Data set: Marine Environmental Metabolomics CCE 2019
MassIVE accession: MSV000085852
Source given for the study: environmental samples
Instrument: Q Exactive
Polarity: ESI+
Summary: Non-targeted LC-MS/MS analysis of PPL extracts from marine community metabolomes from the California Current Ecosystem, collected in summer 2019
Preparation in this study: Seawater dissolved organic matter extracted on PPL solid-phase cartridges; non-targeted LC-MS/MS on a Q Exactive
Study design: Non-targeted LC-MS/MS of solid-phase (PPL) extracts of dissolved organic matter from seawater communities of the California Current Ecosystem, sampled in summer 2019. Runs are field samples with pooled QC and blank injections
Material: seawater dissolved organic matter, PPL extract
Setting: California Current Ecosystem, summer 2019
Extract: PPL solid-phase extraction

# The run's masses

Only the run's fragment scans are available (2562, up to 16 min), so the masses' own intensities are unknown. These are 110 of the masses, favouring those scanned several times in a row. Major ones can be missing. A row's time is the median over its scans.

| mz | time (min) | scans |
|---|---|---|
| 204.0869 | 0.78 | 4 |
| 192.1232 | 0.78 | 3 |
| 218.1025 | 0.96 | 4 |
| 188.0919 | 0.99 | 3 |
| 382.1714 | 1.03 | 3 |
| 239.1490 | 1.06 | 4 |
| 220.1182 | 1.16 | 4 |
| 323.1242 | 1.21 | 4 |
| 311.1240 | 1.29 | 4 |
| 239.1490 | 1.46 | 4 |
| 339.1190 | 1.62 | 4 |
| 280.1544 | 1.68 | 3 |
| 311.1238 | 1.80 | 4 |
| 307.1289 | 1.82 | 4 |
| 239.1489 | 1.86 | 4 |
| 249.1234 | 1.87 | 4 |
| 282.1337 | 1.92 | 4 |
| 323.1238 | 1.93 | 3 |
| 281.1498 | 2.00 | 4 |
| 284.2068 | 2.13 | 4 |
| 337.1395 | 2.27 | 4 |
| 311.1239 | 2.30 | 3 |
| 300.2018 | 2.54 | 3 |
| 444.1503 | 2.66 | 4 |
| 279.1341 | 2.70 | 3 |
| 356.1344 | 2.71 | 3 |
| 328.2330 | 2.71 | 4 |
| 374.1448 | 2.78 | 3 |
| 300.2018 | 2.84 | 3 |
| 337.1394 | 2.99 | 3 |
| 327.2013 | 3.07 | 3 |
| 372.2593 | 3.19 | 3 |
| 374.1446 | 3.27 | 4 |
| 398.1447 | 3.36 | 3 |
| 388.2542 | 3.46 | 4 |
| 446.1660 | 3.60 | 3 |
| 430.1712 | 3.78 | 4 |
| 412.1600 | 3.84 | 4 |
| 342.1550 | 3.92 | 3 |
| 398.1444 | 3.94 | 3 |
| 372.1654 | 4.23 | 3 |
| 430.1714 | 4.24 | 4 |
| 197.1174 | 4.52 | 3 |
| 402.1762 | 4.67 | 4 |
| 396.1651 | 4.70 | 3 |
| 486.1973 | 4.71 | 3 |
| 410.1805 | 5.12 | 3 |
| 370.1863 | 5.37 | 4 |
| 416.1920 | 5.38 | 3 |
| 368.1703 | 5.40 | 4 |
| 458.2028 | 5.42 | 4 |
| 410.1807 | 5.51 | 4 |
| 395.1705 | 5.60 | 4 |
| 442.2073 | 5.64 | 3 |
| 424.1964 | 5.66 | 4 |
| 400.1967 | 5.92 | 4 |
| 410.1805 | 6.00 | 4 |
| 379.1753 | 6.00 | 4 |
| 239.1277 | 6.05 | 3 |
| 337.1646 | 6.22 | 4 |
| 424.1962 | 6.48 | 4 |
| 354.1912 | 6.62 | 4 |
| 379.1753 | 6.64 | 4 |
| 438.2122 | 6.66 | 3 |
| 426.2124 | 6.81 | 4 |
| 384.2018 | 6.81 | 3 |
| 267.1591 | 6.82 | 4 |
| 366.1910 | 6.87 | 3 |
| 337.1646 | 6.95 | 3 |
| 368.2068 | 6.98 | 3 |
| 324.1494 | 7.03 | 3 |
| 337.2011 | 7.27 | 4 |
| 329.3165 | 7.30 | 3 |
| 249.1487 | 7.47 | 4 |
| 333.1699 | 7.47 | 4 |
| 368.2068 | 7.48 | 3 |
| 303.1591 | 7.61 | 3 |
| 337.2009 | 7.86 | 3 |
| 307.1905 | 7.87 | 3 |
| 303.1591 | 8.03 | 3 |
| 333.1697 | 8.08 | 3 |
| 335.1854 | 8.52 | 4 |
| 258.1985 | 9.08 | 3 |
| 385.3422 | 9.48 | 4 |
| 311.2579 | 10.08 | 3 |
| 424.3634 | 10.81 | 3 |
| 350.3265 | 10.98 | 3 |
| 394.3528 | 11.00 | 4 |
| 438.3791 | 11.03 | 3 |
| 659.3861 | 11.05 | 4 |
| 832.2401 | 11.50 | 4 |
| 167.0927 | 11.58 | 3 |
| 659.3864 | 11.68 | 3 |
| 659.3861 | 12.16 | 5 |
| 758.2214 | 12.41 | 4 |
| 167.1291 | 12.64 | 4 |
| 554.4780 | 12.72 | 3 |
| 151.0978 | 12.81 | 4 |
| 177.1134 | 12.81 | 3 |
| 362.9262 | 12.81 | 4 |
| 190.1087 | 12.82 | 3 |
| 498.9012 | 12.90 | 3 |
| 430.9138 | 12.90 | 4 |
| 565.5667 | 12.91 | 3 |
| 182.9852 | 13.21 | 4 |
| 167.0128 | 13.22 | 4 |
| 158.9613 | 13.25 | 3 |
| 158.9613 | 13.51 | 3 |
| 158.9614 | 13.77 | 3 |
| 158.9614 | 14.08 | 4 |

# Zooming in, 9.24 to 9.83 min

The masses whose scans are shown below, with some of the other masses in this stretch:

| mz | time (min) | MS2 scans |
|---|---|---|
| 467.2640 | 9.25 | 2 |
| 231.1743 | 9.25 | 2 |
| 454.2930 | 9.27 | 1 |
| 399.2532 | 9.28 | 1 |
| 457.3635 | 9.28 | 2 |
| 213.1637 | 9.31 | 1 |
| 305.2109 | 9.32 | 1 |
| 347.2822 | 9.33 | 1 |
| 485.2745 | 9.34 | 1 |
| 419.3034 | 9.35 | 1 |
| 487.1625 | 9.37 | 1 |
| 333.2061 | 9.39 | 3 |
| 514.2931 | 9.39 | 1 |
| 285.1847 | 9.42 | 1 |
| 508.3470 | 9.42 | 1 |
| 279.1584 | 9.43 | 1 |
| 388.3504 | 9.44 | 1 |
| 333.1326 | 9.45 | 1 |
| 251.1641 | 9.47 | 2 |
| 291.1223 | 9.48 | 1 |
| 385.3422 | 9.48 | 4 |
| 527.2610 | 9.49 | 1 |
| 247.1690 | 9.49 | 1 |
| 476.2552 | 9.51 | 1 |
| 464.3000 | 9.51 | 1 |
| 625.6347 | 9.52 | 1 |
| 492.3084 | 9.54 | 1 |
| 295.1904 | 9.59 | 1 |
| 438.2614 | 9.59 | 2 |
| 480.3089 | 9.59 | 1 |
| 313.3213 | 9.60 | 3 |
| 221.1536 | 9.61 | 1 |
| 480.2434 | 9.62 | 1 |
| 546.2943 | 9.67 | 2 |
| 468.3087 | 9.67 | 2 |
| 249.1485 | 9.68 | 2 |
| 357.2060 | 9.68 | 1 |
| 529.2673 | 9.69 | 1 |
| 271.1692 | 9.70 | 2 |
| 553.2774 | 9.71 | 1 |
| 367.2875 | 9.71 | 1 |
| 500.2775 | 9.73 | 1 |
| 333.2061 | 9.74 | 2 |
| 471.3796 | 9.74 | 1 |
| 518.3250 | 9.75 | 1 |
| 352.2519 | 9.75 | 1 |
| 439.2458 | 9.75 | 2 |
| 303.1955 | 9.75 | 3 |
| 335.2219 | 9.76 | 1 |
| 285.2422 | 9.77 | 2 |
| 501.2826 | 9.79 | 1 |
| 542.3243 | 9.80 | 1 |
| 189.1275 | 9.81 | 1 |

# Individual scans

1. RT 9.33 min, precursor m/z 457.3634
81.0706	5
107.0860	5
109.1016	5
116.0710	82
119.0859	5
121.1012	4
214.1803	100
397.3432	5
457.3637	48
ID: Ion C25H49N2O5+, likely [M+H]+ of C25H48N2O5; structure open. Confidence 0.70.
Assigned peaks: 81.0706: C6H9+ | 107.0860: C8H11+ | 109.1016: C8H13+ | 116.0710: C5H10NO2+ | 119.0859: C9H11+ | 214.1803: C12H24NO2+ | 397.3432: C23H45N2O3+ (loss of C2H4O2) | 457.3637: C25H49N2O5+ precursor

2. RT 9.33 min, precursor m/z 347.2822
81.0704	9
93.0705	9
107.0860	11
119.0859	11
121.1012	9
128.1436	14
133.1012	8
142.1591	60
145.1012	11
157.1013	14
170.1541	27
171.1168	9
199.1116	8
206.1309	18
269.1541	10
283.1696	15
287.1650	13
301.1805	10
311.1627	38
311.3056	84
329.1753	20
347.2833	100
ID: Losses from the precursor: HCl to 311.3056. Low-mass fragments fit 142.1591 C9H20N+, 128.1436 C8H18N+, 119.0859 C9H11+, 107.0860 C8H11+, 93.0705 C7H9+, 81.0704 C6H9+.

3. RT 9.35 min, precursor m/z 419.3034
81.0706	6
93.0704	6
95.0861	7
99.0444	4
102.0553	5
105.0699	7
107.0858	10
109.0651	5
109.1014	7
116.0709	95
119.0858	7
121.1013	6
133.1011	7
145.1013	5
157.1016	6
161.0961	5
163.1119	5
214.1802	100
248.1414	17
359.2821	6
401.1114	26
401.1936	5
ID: Low-mass fragments fit 157.1016 C12H13+, 119.0858 C9H11+, 116.0709 C5H10NO2+, 109.1014 C8H13+, 109.0651 C7H9O+, 107.0858 C8H11+, 105.0699 C8H9+, 102.0553 C4H8NO2+, 95.0861 C7H11+, 93.0704 C7H9+, 81.0706 C6H9+.

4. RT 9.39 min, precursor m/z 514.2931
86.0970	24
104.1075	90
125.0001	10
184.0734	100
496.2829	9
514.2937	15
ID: LPC 18:5, C26H44NO7P, [M+H]+; lysophosphatidylcholine by its class-specific fragments. Double-bond position and branching are not determined.
Assigned peaks: 86.0970: C5H12N+ | 104.1075: C5H14NO+ | 125.0001: C2H6O4P+ | 184.0734: C5H15NO4P+ | 496.2829: C26H43NO6P+ (loss of H2O) | 514.2937: C26H45NO7P+ precursor

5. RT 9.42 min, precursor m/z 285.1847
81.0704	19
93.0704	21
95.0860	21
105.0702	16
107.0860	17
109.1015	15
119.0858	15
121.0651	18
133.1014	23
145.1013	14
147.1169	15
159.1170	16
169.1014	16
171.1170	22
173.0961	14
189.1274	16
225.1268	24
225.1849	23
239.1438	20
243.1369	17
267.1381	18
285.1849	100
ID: The ion is C19H25O2+. Confidence 1.00.
Assigned peaks: 81.0704: C6H9+ | 93.0704: C7H9+ (loss of C12H16O2) | 95.0860: C7H11+ (loss of C12H14O2) | 105.0702: C8H9+ (loss of C11H16O2) | 107.0860: C8H11+ (loss of C11H14O2) | 109.1015: C8H13+ (loss of C11H12O2) | 119.0858: C9H11+ (loss of C10H14O2) | 121.0651: C8H9O+ (loss of C11H16O) | 147.1169: C11H15+ (loss of C8H10O2) | 159.1170: C12H15+ (loss of C7H10O2) | 169.1014: C13H13+ (loss of C6H12O2) | 171.1170: C13H15+ (loss of C6H10O2) | 173.0961: C12H13O+ (loss of C7H12O) | 189.1274: C13H17O+ (loss of C6H8O) | 239.1438: C17H19O+ (loss of C2H6O) | 285.1849: C19H25O2+ precursor

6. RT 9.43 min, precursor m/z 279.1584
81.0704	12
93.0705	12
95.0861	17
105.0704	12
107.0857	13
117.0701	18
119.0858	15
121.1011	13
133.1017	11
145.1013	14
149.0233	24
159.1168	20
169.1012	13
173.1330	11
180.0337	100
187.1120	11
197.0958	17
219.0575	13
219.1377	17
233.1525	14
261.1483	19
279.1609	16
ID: Ion formula probably C16H23O4+. Confidence 0.87.
Assigned peaks: 81.0704: C6H9+ (loss of C10H14O4) | 93.0705: C7H9+ (loss of C9H14O4) | 95.0861: C7H11+ (loss of C9H12O4) | 105.0704: C8H9+ (loss of C8H14O4) | 107.0857: C8H11+ (loss of C8H12O4) | 117.0701: C9H9+ (loss of C7H14O4) | 119.0858: C9H11+ (loss of C7H12O4) | 149.0233: C8H5O3+ (loss of C8H18O) | 159.1168: C12H15+ (loss of C4H8O4) | 169.1012: C13H13+ | 173.1330: C13H17+ (loss of C3H6O4) | 187.1120: C13H15O+ (loss of C3H8O3) | 279.1609: C16H23O4+ precursor

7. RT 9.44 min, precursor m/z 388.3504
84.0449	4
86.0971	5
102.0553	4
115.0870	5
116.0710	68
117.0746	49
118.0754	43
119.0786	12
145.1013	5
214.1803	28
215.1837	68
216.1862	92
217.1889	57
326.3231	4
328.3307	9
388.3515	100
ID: Low-mass fragments fit 116.0710 C5H10NO2+, 115.0870 C5H11N2O+, 86.0971 C5H12N+.

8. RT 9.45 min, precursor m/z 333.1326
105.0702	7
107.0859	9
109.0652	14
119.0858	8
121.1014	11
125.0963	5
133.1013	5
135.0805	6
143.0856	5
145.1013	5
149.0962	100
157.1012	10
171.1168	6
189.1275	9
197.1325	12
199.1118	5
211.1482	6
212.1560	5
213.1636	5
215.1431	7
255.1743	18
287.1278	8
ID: Ion C18H21O6+, likely [M+H]+ of C18H20O6; structure open. Confidence 0.83.
Assigned peaks: 105.0702: C8H9+ | 107.0859: C8H11+ | 109.0652: C7H9O+ | 119.0858: C9H11+ | 125.0963: C8H13O+ | 135.0805: C9H11O+ (loss of C9H10O5) | 143.0856: C11H11+ (loss of C7H10O6) | 149.0962: C10H13O+ (loss of C8H8O5) | 157.1012: C12H13+ (loss of C6H8O6) | 171.1168: C13H15+ (loss of C5H6O6) | 189.1275: C13H17O+ (loss of C5H4O5) | 197.1325: C15H17+ (loss of C3H4O6) | 199.1118: C14H15O+ (loss of C4H6O5) | 211.1482: C16H19+ (loss of C2H2O6) | 215.1431: C15H19O+ (loss of C3H2O5)

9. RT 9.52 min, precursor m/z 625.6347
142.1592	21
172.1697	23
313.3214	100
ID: Ion formula probably C38H81N4O2+. Confidence 0.69.
Assigned peaks: 142.1592: C9H20N+ | 172.1697: C10H22NO+ | 313.3214: C19H41N2O+

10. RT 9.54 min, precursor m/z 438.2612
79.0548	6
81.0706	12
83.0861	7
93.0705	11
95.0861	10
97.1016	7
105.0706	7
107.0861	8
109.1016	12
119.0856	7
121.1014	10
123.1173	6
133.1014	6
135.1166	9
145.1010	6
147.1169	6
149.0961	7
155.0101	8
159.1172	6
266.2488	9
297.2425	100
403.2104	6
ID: Lipid: LPE 15:1 (C20H40NO7P, [M+H]+). The chain is known only by its carbons and double bonds.
Assigned peaks: 79.0548: C6H7+ | 81.0706: C6H9+ | 83.0861: C6H11+ | 93.0705: C7H9+ | 95.0861: C7H11+ | 97.1016: C7H13+ | 105.0706: C8H9+ | 107.0861: C8H11+ | 109.1016: C8H13+ | 119.0856: C9H11+ | 123.1173: C9H15+ | 135.1166: C10H15+ | 147.1169: C11H15+ | 149.0961: C10H13O+ | 155.0101: C3H8O5P+ | 159.1172: C12H15+ | 266.2488: C17H32NO+ (loss of C3H9O6P) | 297.2425: C18H33O3+ (loss of C2H8NO4P)

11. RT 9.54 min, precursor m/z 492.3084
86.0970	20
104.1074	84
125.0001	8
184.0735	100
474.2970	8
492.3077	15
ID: lysophosphatidylcholine; LPC 16:2; C24H46NO7P; [M+H]+.
Assigned peaks: 86.0970: C5H12N+ | 104.1074: C5H14NO+ | 125.0001: C2H6O4P+ | 184.0735: C5H15NO4P+ | 492.3077: C24H47NO7P+ precursor

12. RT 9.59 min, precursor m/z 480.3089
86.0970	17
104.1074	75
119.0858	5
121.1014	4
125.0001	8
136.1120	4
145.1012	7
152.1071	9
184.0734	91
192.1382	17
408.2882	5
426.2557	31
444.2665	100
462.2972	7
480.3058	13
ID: Fragments are those of a lysophosphatidylcholine. Mass fits LPC 15:1, C23H46NO7P, as [M+H]+.
Assigned peaks: 86.0970: C5H12N+ | 104.1074: C5H14NO+ | 119.0858: C9H11+ | 125.0001: C2H6O4P+ | 136.1120: C9H14N+ | 152.1071: C9H14NO+ | 184.0734: C5H15NO4P+ | 192.1382: C12H18NO+ | 408.2882: C20H43NO5P+ (loss of C3H4O2) | 426.2557: C23H39O5P+• | 444.2665: C23H41O6P+• | 480.3058: C23H47NO7P+ precursor

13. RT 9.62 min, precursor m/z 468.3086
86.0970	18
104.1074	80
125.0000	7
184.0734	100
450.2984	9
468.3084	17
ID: Level 3: LPC 14:0 | C22H46NO7P | [M+H]+.
Assigned peaks: 86.0970: C5H12N+ | 104.1074: C5H14NO+ | 125.0000: C2H6O4P+ | 184.0734: C5H15NO4P+ | 450.2984: C22H45NO6P+ (loss of H2O) | 468.3084: C22H47NO7P+ precursor

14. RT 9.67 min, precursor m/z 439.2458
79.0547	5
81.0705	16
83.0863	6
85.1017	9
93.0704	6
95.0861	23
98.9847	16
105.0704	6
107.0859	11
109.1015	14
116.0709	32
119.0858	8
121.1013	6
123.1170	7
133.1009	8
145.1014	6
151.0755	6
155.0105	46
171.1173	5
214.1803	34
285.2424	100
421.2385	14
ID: Ion formula probably C20H40O8P+.

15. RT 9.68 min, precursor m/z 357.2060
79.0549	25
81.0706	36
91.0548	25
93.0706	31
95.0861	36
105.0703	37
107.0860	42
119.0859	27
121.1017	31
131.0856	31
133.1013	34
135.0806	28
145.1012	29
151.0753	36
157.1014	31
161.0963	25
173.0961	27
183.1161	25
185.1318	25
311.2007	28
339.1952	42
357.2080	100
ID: The ion is C22H29O4+. A better scan would help confirm this. Confidence 0.98.
Assigned peaks: 79.0549: C6H7+ | 81.0706: C6H9+ | 91.0548: C7H7+ | 93.0706: C7H9+ | 95.0861: C7H11+ | 105.0703: C8H9+ | 107.0860: C8H11+ | 119.0859: C9H11+ | 131.0856: C10H11+ | 135.0806: C9H11O+ | 151.0753: C9H11O2+ | 157.1014: C12H13+ | 161.0963: C11H13O+ (loss of C11H16O3) | 173.0961: C12H13O+ (loss of C10H16O3) | 311.2007: C21H27O2+ (loss of CH2O2) | 357.2080: C22H29O4+ precursor

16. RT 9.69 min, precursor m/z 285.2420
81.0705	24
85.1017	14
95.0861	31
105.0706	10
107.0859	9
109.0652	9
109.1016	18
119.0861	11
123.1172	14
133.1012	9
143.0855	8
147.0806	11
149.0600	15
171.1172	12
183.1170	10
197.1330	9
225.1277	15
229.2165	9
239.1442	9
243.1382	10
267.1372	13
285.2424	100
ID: A weak lead: MG 14:0, C17H34O4, [M+H-H2O]+. A better scan would help confirm this. Confidence 0.53.
Assigned peaks: 81.0705: C6H9+ | 85.1017: C6H13+ | 95.0861: C7H11+ (loss of C10H22O3) | 105.0706: C8H9+ | 107.0859: C8H11+ | 109.0652: C7H9O+ | 109.1016: C8H13+ (loss of C9H20O3) | 119.0861: C9H11+ | 123.1172: C9H15+ (loss of C8H18O3) | 229.2165: C14H29O2+ (loss of C3H4O) | 285.2424: C17H33O3+ precursor

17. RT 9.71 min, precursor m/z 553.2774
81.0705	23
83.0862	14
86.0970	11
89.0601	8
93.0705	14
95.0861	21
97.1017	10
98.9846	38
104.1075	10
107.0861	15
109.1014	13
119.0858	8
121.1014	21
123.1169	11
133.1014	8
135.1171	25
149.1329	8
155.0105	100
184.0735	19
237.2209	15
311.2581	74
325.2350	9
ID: Low-mass fragments fit 149.1329 C11H17+, 135.1171 C10H15+, 123.1169 C9H15+, 119.0858 C9H11+, 109.1014 C8H13+, 107.0861 C8H11+, 104.1075 C5H14NO+, 97.1017 C7H13+, 95.0861 C7H11+, 93.0705 C7H9+, 89.0601 C4H9O2+, 86.0970 C5H12N+, 83.0862 C6H11+, 81.0705 C6H9+.

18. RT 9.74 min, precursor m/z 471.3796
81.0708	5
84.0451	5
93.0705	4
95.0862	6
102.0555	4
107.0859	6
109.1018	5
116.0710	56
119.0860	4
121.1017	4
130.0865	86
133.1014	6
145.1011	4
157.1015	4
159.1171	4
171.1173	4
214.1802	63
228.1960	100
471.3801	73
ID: Ion C26H51N2O5+, likely [M+H]+ of C26H50N2O5; structure open. Confidence 0.84. Class: Carboxylic acids and derivatives.
Assigned peaks: 81.0708: C6H9+ | 84.0451: C4H6NO+ | 93.0705: C7H9+ | 95.0862: C7H11+ | 102.0555: C4H8NO2+ | 107.0859: C8H11+ | 109.1018: C8H13+ | 116.0710: C5H10NO2+ | 119.0860: C9H11+ | 130.0865: C6H12NO2+ | 157.1015: C12H13+ | 159.1171: C12H15+ | 171.1173: C13H15+ | 214.1802: C12H24NO2+ | 228.1960: C13H26NO2+ | 471.3801: C26H51N2O5+ precursor

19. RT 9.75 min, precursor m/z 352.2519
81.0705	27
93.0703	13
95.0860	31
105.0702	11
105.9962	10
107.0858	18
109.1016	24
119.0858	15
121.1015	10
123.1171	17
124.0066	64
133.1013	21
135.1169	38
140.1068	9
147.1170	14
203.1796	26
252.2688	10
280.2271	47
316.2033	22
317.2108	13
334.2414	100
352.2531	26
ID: Ion formula probably C17H38NO4S+. Confidence 0.64.
Structure candidates for C17H37NO4S [M+H]+, most likely first: Capnine, CC(C)CCCCCCCCCCCC(O)C(N)CS(=O)(=O)O 0.20 | none of these 0.80
Assigned peaks: 81.0705: C6H9+ | 93.0703: C7H9+ | 95.0860: C7H11+ | 105.0702: C8H9+ | 105.9962: C2H4NO2S+ | 107.0858: C8H11+ | 109.1016: C8H13+ | 119.0858: C9H11+ | 123.1171: C9H15+ | 124.0066: C2H6NO3S+ | 135.1169: C10H15+ | 140.1068: C8H14NO+ | 147.1170: C11H15+ | 203.1796: C15H23+ | 252.2688: C17H34N+ | 334.2414: C17H36NO3S+ (loss of H2O) | 352.2531: C17H38NO4S+ precursor

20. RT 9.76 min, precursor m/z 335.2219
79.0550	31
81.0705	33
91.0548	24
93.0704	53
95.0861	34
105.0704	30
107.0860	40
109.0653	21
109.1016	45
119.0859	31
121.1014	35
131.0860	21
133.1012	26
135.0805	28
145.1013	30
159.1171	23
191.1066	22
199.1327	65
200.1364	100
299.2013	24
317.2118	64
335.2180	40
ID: Ion C20H31O4+, likely [M+H]+ of C20H30O4; structure open. Confidence 0.81.
Structure candidates for C20H30O4 [M+H]+, most likely first: 9,13-Epidioxy-8(14)-abieten-18-oic acid, CC(C)C12C=C3CCC4C(C)(C(=O)O)CCCC4(C)C3(CC1)OO2 0.06 | CC(C)C1=CC23CCC4C(C)(C(=O)O)CCCC4(C)C2CC1OO3 0.04 | none of these 0.90
Assigned peaks: 79.0550: C6H7+ | 81.0705: C6H9+ | 91.0548: C7H7+ | 93.0704: C7H9+ | 95.0861: C7H11+ | 105.0704: C8H9+ | 107.0860: C8H11+ | 109.0653: C7H9O+ | 109.1016: C8H13+ | 119.0859: C9H11+ | 131.0860: C10H11+ | 135.0805: C9H11O+ | 159.1171: C12H15+ (loss of C8H16O4) | 191.1066: C12H15O2+ (loss of C8H16O2) | 199.1327: C11H19O3+ (loss of C9H12O) | 299.2013: C20H27O2+ (loss of 2 H2O) | 317.2118: C20H29O3+ (loss of H2O)

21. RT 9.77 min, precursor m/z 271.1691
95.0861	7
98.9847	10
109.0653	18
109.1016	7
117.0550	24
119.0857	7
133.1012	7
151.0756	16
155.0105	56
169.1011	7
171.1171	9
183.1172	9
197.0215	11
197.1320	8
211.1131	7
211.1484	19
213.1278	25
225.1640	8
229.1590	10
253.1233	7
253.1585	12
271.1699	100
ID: The ion is C18H23O2+. Confidence 1.00.
Assigned peaks: 95.0861: C7H11+ (loss of C11H12O2) | 109.0653: C7H9O+ (loss of C11H14O) | 109.1016: C8H13+ (loss of C10H10O2) | 119.0857: C9H11+ (loss of C9H12O2) | 151.0756: C9H11O2+ (loss of C9H12) | 169.1011: C13H13+ (loss of C5H10O2) | 171.1171: C13H15+ (loss of C5H8O2) | 183.1172: C14H15+ (loss of C4H8O2) | 211.1131: C15H15O+ (loss of C3H8O) | 211.1484: C16H19+ (loss of C2H4O2) | 213.1278: C15H17O+ (loss of C3H6O) | 225.1640: C17H21+ (loss of CH2O2) | 229.1590: C16H21O+ (loss of C2H2O) | 271.1699: C18H23O2+ precursor

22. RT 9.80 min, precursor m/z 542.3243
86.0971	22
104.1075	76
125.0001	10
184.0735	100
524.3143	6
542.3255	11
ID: lysophosphatidylcholine; LPC 20:5; C28H48NO7P; [M+H]+.
Assigned peaks: 86.0971: C5H12N+ | 104.1075: C5H14NO+ | 125.0001: C2H6O4P+ | 184.0735: C5H15NO4P+ | 524.3143: C28H47NO6P+ (loss of H2O) | 542.3255: C28H49NO7P+ precursor

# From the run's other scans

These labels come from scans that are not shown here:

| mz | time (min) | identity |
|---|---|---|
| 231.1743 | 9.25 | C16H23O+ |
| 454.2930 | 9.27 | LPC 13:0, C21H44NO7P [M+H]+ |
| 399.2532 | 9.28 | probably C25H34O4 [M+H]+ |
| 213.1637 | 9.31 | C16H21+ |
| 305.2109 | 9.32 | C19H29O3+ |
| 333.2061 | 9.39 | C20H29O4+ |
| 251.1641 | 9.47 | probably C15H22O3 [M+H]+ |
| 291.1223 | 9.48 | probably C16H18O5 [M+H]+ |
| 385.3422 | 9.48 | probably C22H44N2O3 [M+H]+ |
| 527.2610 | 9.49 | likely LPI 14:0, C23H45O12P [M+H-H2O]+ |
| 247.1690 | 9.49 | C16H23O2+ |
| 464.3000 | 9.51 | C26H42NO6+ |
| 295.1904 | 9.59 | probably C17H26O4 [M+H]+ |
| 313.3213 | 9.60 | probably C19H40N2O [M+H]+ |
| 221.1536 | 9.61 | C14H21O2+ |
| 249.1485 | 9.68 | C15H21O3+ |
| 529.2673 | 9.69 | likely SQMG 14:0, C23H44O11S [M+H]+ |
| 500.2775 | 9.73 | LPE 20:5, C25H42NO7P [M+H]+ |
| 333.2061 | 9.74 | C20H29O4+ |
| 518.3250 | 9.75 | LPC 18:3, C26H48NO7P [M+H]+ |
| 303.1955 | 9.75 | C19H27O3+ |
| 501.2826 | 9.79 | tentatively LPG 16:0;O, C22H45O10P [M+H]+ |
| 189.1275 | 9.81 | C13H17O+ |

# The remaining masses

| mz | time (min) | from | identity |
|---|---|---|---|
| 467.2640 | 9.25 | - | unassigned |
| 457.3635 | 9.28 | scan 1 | probably C25H48N2O5 [M+H]+ |
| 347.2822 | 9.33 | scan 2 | unassigned |
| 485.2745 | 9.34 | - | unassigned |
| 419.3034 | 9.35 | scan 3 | unassigned |
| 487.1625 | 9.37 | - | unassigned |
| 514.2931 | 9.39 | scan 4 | LPC 18:5, C26H44NO7P [M+H]+ |
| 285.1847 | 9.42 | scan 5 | C19H25O2+ |
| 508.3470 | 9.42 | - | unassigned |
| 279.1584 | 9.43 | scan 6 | tentatively C16H23O4+ |
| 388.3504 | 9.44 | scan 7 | unassigned |
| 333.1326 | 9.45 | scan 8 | probably C18H20O6 [M+H]+ |
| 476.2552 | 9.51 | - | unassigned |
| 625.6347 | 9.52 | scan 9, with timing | probably [2M+H]+ of the molecule that gives 313.3213 (C19H40N2O) |
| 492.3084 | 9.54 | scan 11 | LPC 16:2, C24H46NO7P [M+H]+ |
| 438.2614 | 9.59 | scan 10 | LPE 15:1, C20H40NO7P [M+H]+ |
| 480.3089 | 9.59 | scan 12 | LPC 15:1, C23H46NO7P [M+H]+ |
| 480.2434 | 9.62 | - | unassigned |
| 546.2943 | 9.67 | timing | probably [M+NH4]+ of the molecule that gives 529.2673 (likely SQMG 14:0) |
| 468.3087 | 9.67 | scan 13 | LPC 14:0, C22H46NO7P [M+H]+ |
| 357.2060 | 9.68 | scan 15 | probably C22H29O4+ |
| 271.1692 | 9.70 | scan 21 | C18H23O2+ |
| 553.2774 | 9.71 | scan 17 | unassigned |
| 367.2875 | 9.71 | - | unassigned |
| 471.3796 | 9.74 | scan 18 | probably C26H50N2O5 [M+H]+ |
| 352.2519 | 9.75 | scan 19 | tentatively C17H38NO4S+ |
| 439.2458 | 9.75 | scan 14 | tentatively C20H40O8P+ |
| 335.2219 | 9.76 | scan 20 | probably C20H30O4 [M+H]+ |
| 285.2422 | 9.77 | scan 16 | tentatively MG 14:0, C17H34O4 [M+H-H2O]+ |
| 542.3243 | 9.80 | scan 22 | LPC 20:5, C28H48NO7P [M+H]+ |

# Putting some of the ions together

- At 9.60 min, 2 masses probably come from one molecule, C19H40N2O: 313.3213 [M+H]+ and 625.6347 [2M+H]+.
- At 9.69 min, 2 masses probably come from one molecule, likely SQMG 14:0 (C23H44O11S): 529.2673 [M+H]+ and 546.2943 [M+NH4]+.